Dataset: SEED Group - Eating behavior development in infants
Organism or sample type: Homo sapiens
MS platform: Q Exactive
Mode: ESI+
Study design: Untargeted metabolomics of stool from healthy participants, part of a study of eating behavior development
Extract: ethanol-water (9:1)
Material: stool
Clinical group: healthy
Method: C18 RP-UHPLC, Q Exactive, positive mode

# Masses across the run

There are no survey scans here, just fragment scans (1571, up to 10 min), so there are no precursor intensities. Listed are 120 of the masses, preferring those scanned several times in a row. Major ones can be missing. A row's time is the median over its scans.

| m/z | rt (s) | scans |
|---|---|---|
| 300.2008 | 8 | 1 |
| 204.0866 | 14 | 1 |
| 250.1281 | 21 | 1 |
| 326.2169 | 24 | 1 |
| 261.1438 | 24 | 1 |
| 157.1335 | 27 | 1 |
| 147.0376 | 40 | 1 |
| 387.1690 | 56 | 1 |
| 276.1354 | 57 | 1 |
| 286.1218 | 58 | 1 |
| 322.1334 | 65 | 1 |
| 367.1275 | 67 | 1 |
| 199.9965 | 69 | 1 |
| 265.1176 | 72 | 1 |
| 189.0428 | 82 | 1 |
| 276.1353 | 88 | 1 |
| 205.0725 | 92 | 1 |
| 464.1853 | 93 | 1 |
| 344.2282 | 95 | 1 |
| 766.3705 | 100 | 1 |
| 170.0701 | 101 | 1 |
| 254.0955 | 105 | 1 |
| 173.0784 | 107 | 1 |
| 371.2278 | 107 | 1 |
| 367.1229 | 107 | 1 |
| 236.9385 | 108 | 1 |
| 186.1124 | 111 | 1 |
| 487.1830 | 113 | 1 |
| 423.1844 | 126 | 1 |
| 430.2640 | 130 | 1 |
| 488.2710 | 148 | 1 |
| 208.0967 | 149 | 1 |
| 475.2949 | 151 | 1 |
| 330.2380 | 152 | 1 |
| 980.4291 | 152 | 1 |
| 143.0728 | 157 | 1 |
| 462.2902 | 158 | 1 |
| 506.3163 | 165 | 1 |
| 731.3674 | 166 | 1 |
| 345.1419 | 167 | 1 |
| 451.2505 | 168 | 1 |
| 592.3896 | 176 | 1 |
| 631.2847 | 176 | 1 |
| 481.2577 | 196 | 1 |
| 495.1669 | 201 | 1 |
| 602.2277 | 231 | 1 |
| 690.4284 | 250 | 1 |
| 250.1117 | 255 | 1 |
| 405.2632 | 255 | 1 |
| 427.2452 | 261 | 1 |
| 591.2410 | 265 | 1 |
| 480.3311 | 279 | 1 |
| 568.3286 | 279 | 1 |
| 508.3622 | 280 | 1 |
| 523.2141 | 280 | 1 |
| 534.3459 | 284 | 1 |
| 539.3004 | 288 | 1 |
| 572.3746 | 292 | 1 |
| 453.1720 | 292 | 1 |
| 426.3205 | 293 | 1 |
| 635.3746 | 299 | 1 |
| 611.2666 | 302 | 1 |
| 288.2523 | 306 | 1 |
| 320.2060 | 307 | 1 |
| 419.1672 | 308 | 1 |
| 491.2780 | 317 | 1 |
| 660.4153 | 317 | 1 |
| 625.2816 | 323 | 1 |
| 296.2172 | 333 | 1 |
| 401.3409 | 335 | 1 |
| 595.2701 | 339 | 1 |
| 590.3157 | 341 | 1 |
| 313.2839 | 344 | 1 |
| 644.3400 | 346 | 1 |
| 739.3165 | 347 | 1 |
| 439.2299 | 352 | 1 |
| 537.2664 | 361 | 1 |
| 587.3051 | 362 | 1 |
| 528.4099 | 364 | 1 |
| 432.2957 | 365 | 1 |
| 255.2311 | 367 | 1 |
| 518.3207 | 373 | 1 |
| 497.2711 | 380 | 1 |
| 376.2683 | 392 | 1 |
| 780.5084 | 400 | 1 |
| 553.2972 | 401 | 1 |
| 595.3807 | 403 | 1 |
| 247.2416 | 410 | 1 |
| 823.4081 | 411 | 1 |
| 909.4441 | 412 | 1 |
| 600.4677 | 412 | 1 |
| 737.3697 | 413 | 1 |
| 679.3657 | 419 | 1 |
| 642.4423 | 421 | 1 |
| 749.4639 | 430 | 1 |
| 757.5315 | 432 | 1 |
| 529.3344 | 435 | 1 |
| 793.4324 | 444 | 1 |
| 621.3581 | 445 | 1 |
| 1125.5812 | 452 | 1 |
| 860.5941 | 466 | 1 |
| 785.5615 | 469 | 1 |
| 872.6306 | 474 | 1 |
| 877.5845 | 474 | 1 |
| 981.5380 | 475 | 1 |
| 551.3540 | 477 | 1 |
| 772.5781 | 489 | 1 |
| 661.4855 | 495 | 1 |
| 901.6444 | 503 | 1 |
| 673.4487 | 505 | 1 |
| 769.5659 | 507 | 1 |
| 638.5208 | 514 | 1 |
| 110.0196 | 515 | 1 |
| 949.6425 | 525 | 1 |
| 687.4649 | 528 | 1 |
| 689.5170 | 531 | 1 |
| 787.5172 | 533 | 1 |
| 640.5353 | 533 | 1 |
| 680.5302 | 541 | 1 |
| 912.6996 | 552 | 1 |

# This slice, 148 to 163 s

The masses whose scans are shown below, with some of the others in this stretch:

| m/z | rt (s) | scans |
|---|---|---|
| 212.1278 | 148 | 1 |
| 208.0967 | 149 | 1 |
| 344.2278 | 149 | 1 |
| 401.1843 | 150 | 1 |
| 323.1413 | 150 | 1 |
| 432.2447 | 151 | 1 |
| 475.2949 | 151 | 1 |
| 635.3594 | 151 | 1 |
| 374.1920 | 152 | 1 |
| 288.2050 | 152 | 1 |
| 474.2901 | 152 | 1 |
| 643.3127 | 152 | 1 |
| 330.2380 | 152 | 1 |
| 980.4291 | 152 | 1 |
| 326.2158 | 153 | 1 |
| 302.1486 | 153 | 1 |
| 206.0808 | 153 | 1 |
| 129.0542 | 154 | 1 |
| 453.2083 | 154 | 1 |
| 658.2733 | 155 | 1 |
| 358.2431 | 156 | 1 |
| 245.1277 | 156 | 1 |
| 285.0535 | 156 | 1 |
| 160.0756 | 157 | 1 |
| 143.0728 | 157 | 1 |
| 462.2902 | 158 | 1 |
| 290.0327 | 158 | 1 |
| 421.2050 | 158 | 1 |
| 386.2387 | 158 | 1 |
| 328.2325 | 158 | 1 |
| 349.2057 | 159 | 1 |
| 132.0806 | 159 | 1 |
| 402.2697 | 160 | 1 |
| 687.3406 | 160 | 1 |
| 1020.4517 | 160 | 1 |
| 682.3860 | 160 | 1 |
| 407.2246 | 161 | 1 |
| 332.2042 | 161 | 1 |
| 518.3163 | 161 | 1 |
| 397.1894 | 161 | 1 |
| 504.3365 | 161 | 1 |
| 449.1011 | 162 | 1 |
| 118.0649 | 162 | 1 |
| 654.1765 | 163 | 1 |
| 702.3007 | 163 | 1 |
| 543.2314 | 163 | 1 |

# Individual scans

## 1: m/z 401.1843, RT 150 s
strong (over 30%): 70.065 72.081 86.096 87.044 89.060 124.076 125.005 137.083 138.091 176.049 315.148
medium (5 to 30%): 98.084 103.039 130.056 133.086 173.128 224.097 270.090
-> Small ions: 173.128 C8H17N2O2+, 138.091 C8H12NO+, 124.076 C7H10NO+, 103.039 C4H7O3+, 89.060 C4H9O2+, 87.044 C4H7O2+, 86.096 C5H12N+, 72.081 C4H10N+, 70.065 C4H8N+. Ranked ion formulas (unconfirmed): C17H29N4O5S+, score 0.43. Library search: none.

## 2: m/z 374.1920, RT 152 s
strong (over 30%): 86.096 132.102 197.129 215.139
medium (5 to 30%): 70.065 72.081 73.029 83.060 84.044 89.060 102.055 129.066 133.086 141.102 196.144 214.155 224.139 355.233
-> Likely formula C16H27N3O7 ([M+H]+, ion C16H28N3O7+).
Annotated peaks:
224.139 = C11H18N3O2+ (loss of C5H10O5)
215.139 = C10H19N2O3+ (loss of C6H9NO4)
214.155 = C10H20N3O2+ (loss of C6H8O5)
197.129 = C10H17N2O2+ (loss of C6H11NO5)
196.144 = C10H18N3O+ (loss of C6H10O6)
141.102 = C7H13N2O+
132.102 = C6H14NO2+
129.066 = C5H9N2O2+
102.055 = C4H8NO2+
89.060 = C4H9O2+
86.096 = C5H12N+
84.044 = C4H6NO+
83.060 = C4H7N2+
73.029 = C3H5O2+
72.081 = C4H10N+
70.065 = C4H8N+

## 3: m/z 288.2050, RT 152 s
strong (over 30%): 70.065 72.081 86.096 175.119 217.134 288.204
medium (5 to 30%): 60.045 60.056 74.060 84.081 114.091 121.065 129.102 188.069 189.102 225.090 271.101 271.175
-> Small ions: 129.102 C6H13N2O+, 121.065 C8H9O+, 114.091 C6H12NO+, 86.096 C5H12N+, 84.081 C5H10N+, 74.060 C3H8NO+, 72.081 C4H10N+, 70.065 C4H8N+, 60.045 C2H6NO+. No confident formula. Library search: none.

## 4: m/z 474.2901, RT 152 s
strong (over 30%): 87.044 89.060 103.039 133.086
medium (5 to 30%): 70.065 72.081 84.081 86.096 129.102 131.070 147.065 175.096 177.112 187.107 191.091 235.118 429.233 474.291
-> Likely formula C20H40O11 ([M+NH4]+, ion C20H44NO11+).
Structure candidates for C20H40O11 [M+NH4]+, most likely first:
CCOC(=O)COCCOCCOCCOCCOCCOCCOCCOCCO (in silico) (11%)
COC(=O)CCOCCOCCOCCOCCOCCOCCOCCOCCO (4%)
something else (85%)
Annotated peaks:
474.291 = precursor
429.233 = C18H37O11+ (loss of C2H7N)
235.118 = C10H19O6+
191.091 = C8H15O5+
177.112 = C8H17O4+
175.096 = C8H15O4+
147.065 = C6H11O4+
131.070 = C6H11O3+
103.039 = C4H7O3+
89.060 = C4H9O2+
87.044 = C4H7O2+

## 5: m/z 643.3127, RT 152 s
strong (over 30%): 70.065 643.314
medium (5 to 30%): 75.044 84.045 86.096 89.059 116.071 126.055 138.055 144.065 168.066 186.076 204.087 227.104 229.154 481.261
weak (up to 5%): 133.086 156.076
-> Precursor loses C6H10O5 to 481.261. Small ions: 168.066 C8H10NO3+, 156.076 C6H10N3O2+, 144.065 C6H10NO3+, 138.055 C7H8NO2+, 126.055 C6H8NO2+, 116.071 C5H10NO2+, 89.059 C4H9O2+, 86.096 C5H12N+, 84.045 C4H6NO+, 75.044 C3H7O2+, 70.065 C4H8N+. No confident formula. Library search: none.

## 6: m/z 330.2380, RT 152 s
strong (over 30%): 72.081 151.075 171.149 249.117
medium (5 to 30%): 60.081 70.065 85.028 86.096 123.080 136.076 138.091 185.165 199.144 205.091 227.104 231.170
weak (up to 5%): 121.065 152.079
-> Likely formula C16H31N3O4 ([M+H]+, ion C16H32N3O4+). This scan alone may not settle the call.
Annotated peaks:
231.170 = C11H23N2O3+ (loss of C5H9NO)
199.144 = C10H19N2O2+ (loss of C6H13NO2)
185.165 = C10H21N2O+ (loss of C6H11NO3)
171.149 = C9H19N2O+ (loss of C7H13NO3)
151.075 = C9H11O2+
138.091 = C8H12NO+ (loss of C8H20N2O3)
136.076 = C8H10NO+
123.080 = C8H11O+
121.065 = C8H9O+
86.096 = C5H12N+
85.028 = C4H5O2+
72.081 = C4H10N+
70.065 = C4H8N+
60.081 = C3H10N+

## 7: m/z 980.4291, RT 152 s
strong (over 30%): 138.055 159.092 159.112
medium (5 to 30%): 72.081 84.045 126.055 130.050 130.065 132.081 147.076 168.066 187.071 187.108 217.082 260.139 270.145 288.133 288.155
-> Small ions: 168.066 C8H10NO3+, 159.092 C10H11N2+, 147.076 C5H11N2O3+, 138.055 C7H8NO2+, 132.081 C9H10N+, 130.065 C9H8N+, 130.050 C5H8NO3+, 126.055 C6H8NO2+, 84.045 C4H6NO+, 72.081 C4H10N+. No confident formula. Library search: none.

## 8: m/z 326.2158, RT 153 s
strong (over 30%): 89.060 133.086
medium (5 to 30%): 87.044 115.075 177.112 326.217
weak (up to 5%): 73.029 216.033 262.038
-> Likely formula C14H28O7 ([M+NH4]+, ion C14H32NO7+).
Structure candidates, most likely first:
21-Crown-7, C1COCCOCCOCCOCCOCCOCCO1 as [M+NH4]+ (45%)
C=COCCOCCOCCOCCOCCOCCO as [M+NH4]+ (12%)
2-methyl-1,3,6,9,12,15,18-heptaoxacycloicosane, CC1OCCOCCOCCOCCOCCOCCO1 as [M+NH4]+ (7%)
NCCOCCOCCOCCOCCOCCOCCO as [M+H]+ (3%)
something else (33%)
Annotated peaks:
326.217 = precursor
177.112 = C8H17O4+ (loss of C6H15NO3)
115.075 = C6H11O2+
89.060 = C4H9O2+
87.044 = C4H7O2+
73.029 = C3H5O2+

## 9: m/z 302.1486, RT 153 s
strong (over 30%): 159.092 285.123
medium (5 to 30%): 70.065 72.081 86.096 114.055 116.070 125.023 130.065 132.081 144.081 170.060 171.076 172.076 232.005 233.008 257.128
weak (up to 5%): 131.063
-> C16H19N3O3, [M+H]+: trp-pro or an isomer (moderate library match). c1cccc2c(CC(N)C(=O)N3CCCC3C(=O)O)c[nH]c12. Belongs to Carboxylic acids and derivatives.
Annotated peaks:
285.123 = C16H17N2O3+ (loss of NH3)
257.128 = C15H17N2O2+ (loss of CH3NO)
170.060 = C11H8NO+ (loss of C5H12N2O2)
159.092 = C10H11N2+ (loss of C6H9NO3)
144.081 = C10H10N+ (loss of C6H10N2O3)
132.081 = C9H10N+ (loss of C7H10N2O3)

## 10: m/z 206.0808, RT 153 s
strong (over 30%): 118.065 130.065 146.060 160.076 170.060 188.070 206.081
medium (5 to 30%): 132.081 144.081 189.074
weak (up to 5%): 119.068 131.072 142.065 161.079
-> Neutral formula C11H11NO3 ([M+H]+); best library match Indolelactic acid, SMILES O=C(O)C(O)Cc1c[nH]c2ccccc12. Compound class: Organoheterocyclic compounds > Indoles and derivatives.
Annotated peaks:
206.081 = precursor
188.070 = C11H10NO2+ (loss of H2O)
170.060 = C11H8NO+ (loss of 2 H2O)
160.076 = C10H10NO+ (loss of CH2O2)
146.060 = C9H8NO+ (loss of C2H4O2)
144.081 = C10H10N+ (loss of CH2O3)
142.065 = C10H8N+ (loss of CH2O2 + H2O)
132.081 = C9H10N+ (*Cc1c[nH]c2ccccc12)
130.065 = C9H8N+ indolylmethyl (quinolinium)
118.065 = C8H8N+ (*c1c[nH]c2ccccc12)

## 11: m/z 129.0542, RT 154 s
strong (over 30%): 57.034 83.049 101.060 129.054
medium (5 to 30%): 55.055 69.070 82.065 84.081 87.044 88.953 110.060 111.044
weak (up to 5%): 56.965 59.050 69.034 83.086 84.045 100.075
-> Precursor loses H2O to 111.044, CO to 101.060, CH2O2 to 83.049, C2H2O3 to 55.055. Small ions: 111.044 C6H7O2+, 101.060 C5H9O2+, 87.044 C4H7O2+, 84.045 C4H6NO+, 83.049 C5H7O+, 69.070 C5H9+, 69.034 C4H5O+, 57.034 C3H5O+, 55.055 C4H7+. No confident formula. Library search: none.

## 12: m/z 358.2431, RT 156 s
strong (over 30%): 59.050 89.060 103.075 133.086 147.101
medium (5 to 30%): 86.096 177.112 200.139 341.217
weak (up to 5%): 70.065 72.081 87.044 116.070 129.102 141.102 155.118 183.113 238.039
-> Composition C15H36NO8+; not identified further. Class: Organooxygen compounds.
Annotated peaks:
341.217 = C15H33O8+ (loss of NH3)
177.112 = C8H17O4+
147.101 = C7H15O3+
103.075 = C5H11O2+
89.060 = C4H9O2+
59.050 = C3H7O+

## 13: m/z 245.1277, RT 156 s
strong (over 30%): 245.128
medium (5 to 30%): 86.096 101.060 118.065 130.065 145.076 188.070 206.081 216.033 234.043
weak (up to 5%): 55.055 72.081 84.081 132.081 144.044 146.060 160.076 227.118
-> Tentative composition C14H17N2O2+.
Annotated peaks:
245.128 = precursor
227.118 = C14H15N2O+ (loss of H2O)
188.070 = C11H10NO2+ (loss of C3H7N)
160.076 = C10H10NO+ (loss of C4H7NO)
146.060 = C9H8NO+ (loss of C5H9NO)
145.076 = C9H9N2+ (loss of C5H8O2)
144.044 = C9H6NO+ (loss of C5H11NO)
132.081 = C9H10N+ (loss of C5H7NO2)
130.065 = C9H8N+ (loss of C5H9NO2)
118.065 = C8H8N+ (loss of C6H9NO2)
101.060 = C5H9O2+ (loss of C9H8N2)
86.096 = C5H12N+ (loss of C9H5NO2)
84.081 = C5H10N+ (loss of C9H7NO2)
72.081 = C4H10N+ (loss of C10H7NO2)
55.055 = C4H7+ (loss of C10H10N2O2)

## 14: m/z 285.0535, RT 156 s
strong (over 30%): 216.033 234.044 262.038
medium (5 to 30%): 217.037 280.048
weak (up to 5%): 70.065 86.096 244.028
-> Reads as calcium adduct ion (CaC13H13N2O3+).

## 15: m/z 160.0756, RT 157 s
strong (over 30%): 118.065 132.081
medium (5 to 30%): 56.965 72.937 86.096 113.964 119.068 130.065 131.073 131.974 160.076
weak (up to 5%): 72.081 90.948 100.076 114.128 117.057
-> Composition C10H10NO+; not identified further. Class: Indoles and derivatives. May be an in-source fragment.
Annotated peaks:
160.076 = precursor
132.081 = C9H10N+ (loss of CO)
130.065 = C9H8N+ (loss of CH2O)
118.065 = C8H8N+ (loss of C2H2O)

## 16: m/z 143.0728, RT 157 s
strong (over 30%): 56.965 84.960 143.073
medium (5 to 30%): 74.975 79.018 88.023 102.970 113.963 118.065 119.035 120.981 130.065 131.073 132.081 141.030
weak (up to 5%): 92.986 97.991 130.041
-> Small ions: 130.065 C9H8N+. No confident formula. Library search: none.

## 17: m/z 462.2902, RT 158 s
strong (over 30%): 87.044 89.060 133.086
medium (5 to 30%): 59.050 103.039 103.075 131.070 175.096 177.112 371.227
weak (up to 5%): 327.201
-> Tentatively OCCOCCOCCOCCOCCOCCOCCOCCOCCOCO or a related isomer (C19H40O11, [M+NH4]+).
Annotated peaks:
371.227 = C16H35O9+ (loss of C3H9NO2)
177.112 = C8H17O4+
175.096 = C8H15O4+
131.070 = C6H11O3+
103.075 = C5H11O2+
103.039 = C4H7O3+
89.060 = C4H9O2+
87.044 = C4H7O2+
59.050 = C3H7O+

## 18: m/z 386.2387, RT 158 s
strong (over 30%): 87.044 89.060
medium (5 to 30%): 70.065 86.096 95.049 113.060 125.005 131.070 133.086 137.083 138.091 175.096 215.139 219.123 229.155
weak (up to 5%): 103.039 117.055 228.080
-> Composition C16H36NO9+; not identified further.
Annotated peaks:
175.096 = C8H15O4+
131.070 = C6H11O3+
117.055 = C5H9O3+
113.060 = C6H9O2+
103.039 = C4H7O3+
95.049 = C6H7O+
89.060 = C4H9O2+
87.044 = C4H7O2+

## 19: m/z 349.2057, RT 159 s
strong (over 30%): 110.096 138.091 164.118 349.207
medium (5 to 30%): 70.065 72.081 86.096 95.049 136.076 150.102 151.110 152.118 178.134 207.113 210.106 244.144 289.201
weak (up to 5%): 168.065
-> Small ions: 164.118 C9H14N3+, 152.118 C8H14N3+, 150.102 C8H12N3+, 138.091 C8H12NO+, 136.076 C8H10NO+, 110.096 C7H12N+, 95.049 C6H7O+, 86.096 C5H12N+, 72.081 C4H10N+, 70.065 C4H8N+. No confident formula. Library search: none.

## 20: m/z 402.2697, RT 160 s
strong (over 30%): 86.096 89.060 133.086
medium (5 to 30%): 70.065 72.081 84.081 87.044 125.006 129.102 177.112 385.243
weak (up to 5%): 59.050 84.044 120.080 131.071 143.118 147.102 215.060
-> Composition C17H40NO9+; not identified further. Class: Organooxygen compounds.
Annotated peaks:
385.243 = C17H37O9+ (loss of NH3)
177.112 = C8H17O4+
147.102 = C7H15O3+
131.071 = C6H11O3+
89.060 = C4H9O2+
87.044 = C4H7O2+
59.050 = C3H7O+

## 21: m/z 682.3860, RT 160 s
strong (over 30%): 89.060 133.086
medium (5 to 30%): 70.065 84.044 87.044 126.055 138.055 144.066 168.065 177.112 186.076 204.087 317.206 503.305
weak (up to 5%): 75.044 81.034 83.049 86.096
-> Tentative composition C28H60NO17+. Class: Organooxygen compounds. This scan alone may not settle the call.
Annotated peaks:
503.305 = C22H47O12+ (loss of C6H13NO5)
204.087 = C8H14NO5+
186.076 = C8H12NO4+
177.112 = C8H17O4+
168.065 = C8H10NO3+
89.060 = C4H9O2+
87.044 = C4H7O2+
81.034 = C5H5O+

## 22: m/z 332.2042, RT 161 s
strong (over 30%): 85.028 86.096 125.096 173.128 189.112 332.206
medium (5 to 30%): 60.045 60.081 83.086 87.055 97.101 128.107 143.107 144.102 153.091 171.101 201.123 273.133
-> Small ions: 173.128 C8H17N2O2+, 128.107 C7H14NO+, 125.096 C8H13O+, 97.101 C7H13+, 87.055 C3H7N2O+, 86.096 C5H12N+, 85.028 C4H5O2+, 83.086 C6H11+, 60.081 C3H10N+, 60.045 C2H6NO+. No confident formula. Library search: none.

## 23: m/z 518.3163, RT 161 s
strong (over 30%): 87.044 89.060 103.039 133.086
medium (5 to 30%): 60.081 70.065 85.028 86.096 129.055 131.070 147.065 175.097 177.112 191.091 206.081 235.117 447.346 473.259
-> Likely formula C22H44O12 ([M+NH4]+, ion C22H48NO12+). Class: Carboxylic acids and derivatives.
Structure candidates for C22H44O12 [M+NH4]+, most likely first:
CCOC(=O)COCCOCCOCCOCCOCCOCCOCCOCCOCCO (in silico) (20%)
COC(=O)CCOCCOCCOCCOCCOCCOCCOCCOCCOCCO (3%)
something else (77%)
Annotated peaks:
473.259 = C20H41O12+ (loss of C2H7N)
235.117 = C10H19O6+
206.081 = C11H12NO3+
191.091 = C8H15O5+
177.112 = C8H17O4+
175.097 = C8H15O4+
147.065 = C6H11O4+
131.070 = C6H11O3+
129.055 = C6H9O3+
103.039 = C4H7O3+
89.060 = C4H9O2+
87.044 = C4H7O2+
85.028 = C4H5O2+

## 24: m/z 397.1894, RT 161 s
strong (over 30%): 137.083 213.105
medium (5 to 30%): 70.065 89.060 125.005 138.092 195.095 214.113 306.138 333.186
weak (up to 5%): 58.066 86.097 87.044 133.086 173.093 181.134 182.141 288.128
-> Small ions: 138.092 C8H12NO+, 89.060 C4H9O2+, 70.065 C4H8N+. Ranked ion formulas (unconfirmed): C18H29N4O4S+, score 0.14. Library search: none.

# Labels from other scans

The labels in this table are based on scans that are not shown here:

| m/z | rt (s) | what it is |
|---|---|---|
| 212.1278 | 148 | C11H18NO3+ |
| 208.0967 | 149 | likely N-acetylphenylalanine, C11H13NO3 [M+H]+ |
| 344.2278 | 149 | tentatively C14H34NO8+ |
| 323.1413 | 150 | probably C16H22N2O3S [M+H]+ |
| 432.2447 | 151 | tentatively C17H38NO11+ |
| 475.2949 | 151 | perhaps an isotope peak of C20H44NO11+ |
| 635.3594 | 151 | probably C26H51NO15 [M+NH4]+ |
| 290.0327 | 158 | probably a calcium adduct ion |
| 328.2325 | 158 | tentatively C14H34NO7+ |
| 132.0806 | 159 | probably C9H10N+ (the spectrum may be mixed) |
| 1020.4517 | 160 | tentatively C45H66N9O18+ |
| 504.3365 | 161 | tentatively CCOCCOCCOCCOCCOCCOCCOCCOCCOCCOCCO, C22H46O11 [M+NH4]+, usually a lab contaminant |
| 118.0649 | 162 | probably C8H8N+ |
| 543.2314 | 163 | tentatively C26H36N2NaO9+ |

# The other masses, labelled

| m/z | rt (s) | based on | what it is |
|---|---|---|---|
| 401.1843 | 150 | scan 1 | unknown |
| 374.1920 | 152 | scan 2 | probably C16H27N3O7 [M+H]+ |
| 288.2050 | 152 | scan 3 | unknown |
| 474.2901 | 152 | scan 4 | probably C20H40O11 [M+NH4]+, in a PEG-type series, so probably a contaminant |
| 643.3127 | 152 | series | likely a PEG-type polymer or detergent, one of a series 44.026 Da apart in neutral mass |
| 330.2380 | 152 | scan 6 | probably C16H31N3O4 [M+H]+ |
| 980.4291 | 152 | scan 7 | unknown |
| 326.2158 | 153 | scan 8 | probably C14H28O7 [M+NH4]+ |
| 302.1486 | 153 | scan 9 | tentatively trp-pro or an isomer, C16H19N3O3 [M+H]+ |
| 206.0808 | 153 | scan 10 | putatively Indolelactic acid, C11H11NO3 [M+H]+ |
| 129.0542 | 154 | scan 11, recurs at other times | unknown (perhaps background, or a peak's tail) |
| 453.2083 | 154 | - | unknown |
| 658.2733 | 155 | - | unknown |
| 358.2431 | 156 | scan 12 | C15H36NO8+ |
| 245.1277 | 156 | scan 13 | tentatively C14H17N2O2+ |
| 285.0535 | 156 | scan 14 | probably a calcium adduct ion |
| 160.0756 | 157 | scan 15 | C10H10NO+ |
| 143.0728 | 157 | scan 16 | unknown |
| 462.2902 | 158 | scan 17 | tentatively OCCOCCOCCOCCOCCOCCOCCOCCOCCOCO or an isomer, C19H40O11 [M+NH4]+, usually a lab contaminant |
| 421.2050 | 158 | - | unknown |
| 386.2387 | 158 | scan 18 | C16H36NO9+, in a PEG-type series, so probably a contaminant |
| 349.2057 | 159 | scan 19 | unknown |
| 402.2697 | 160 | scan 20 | C17H40NO9+ |
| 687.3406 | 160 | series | likely a PEG-type polymer or detergent, one of a series 44.026 Da apart in neutral mass |
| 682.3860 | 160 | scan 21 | tentatively C28H60NO17+ |
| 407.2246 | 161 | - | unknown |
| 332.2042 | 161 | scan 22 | unknown |
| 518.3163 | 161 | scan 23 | probably C22H44O12 [M+NH4]+, in a PEG-type series, so probably a contaminant |
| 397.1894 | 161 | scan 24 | unknown |
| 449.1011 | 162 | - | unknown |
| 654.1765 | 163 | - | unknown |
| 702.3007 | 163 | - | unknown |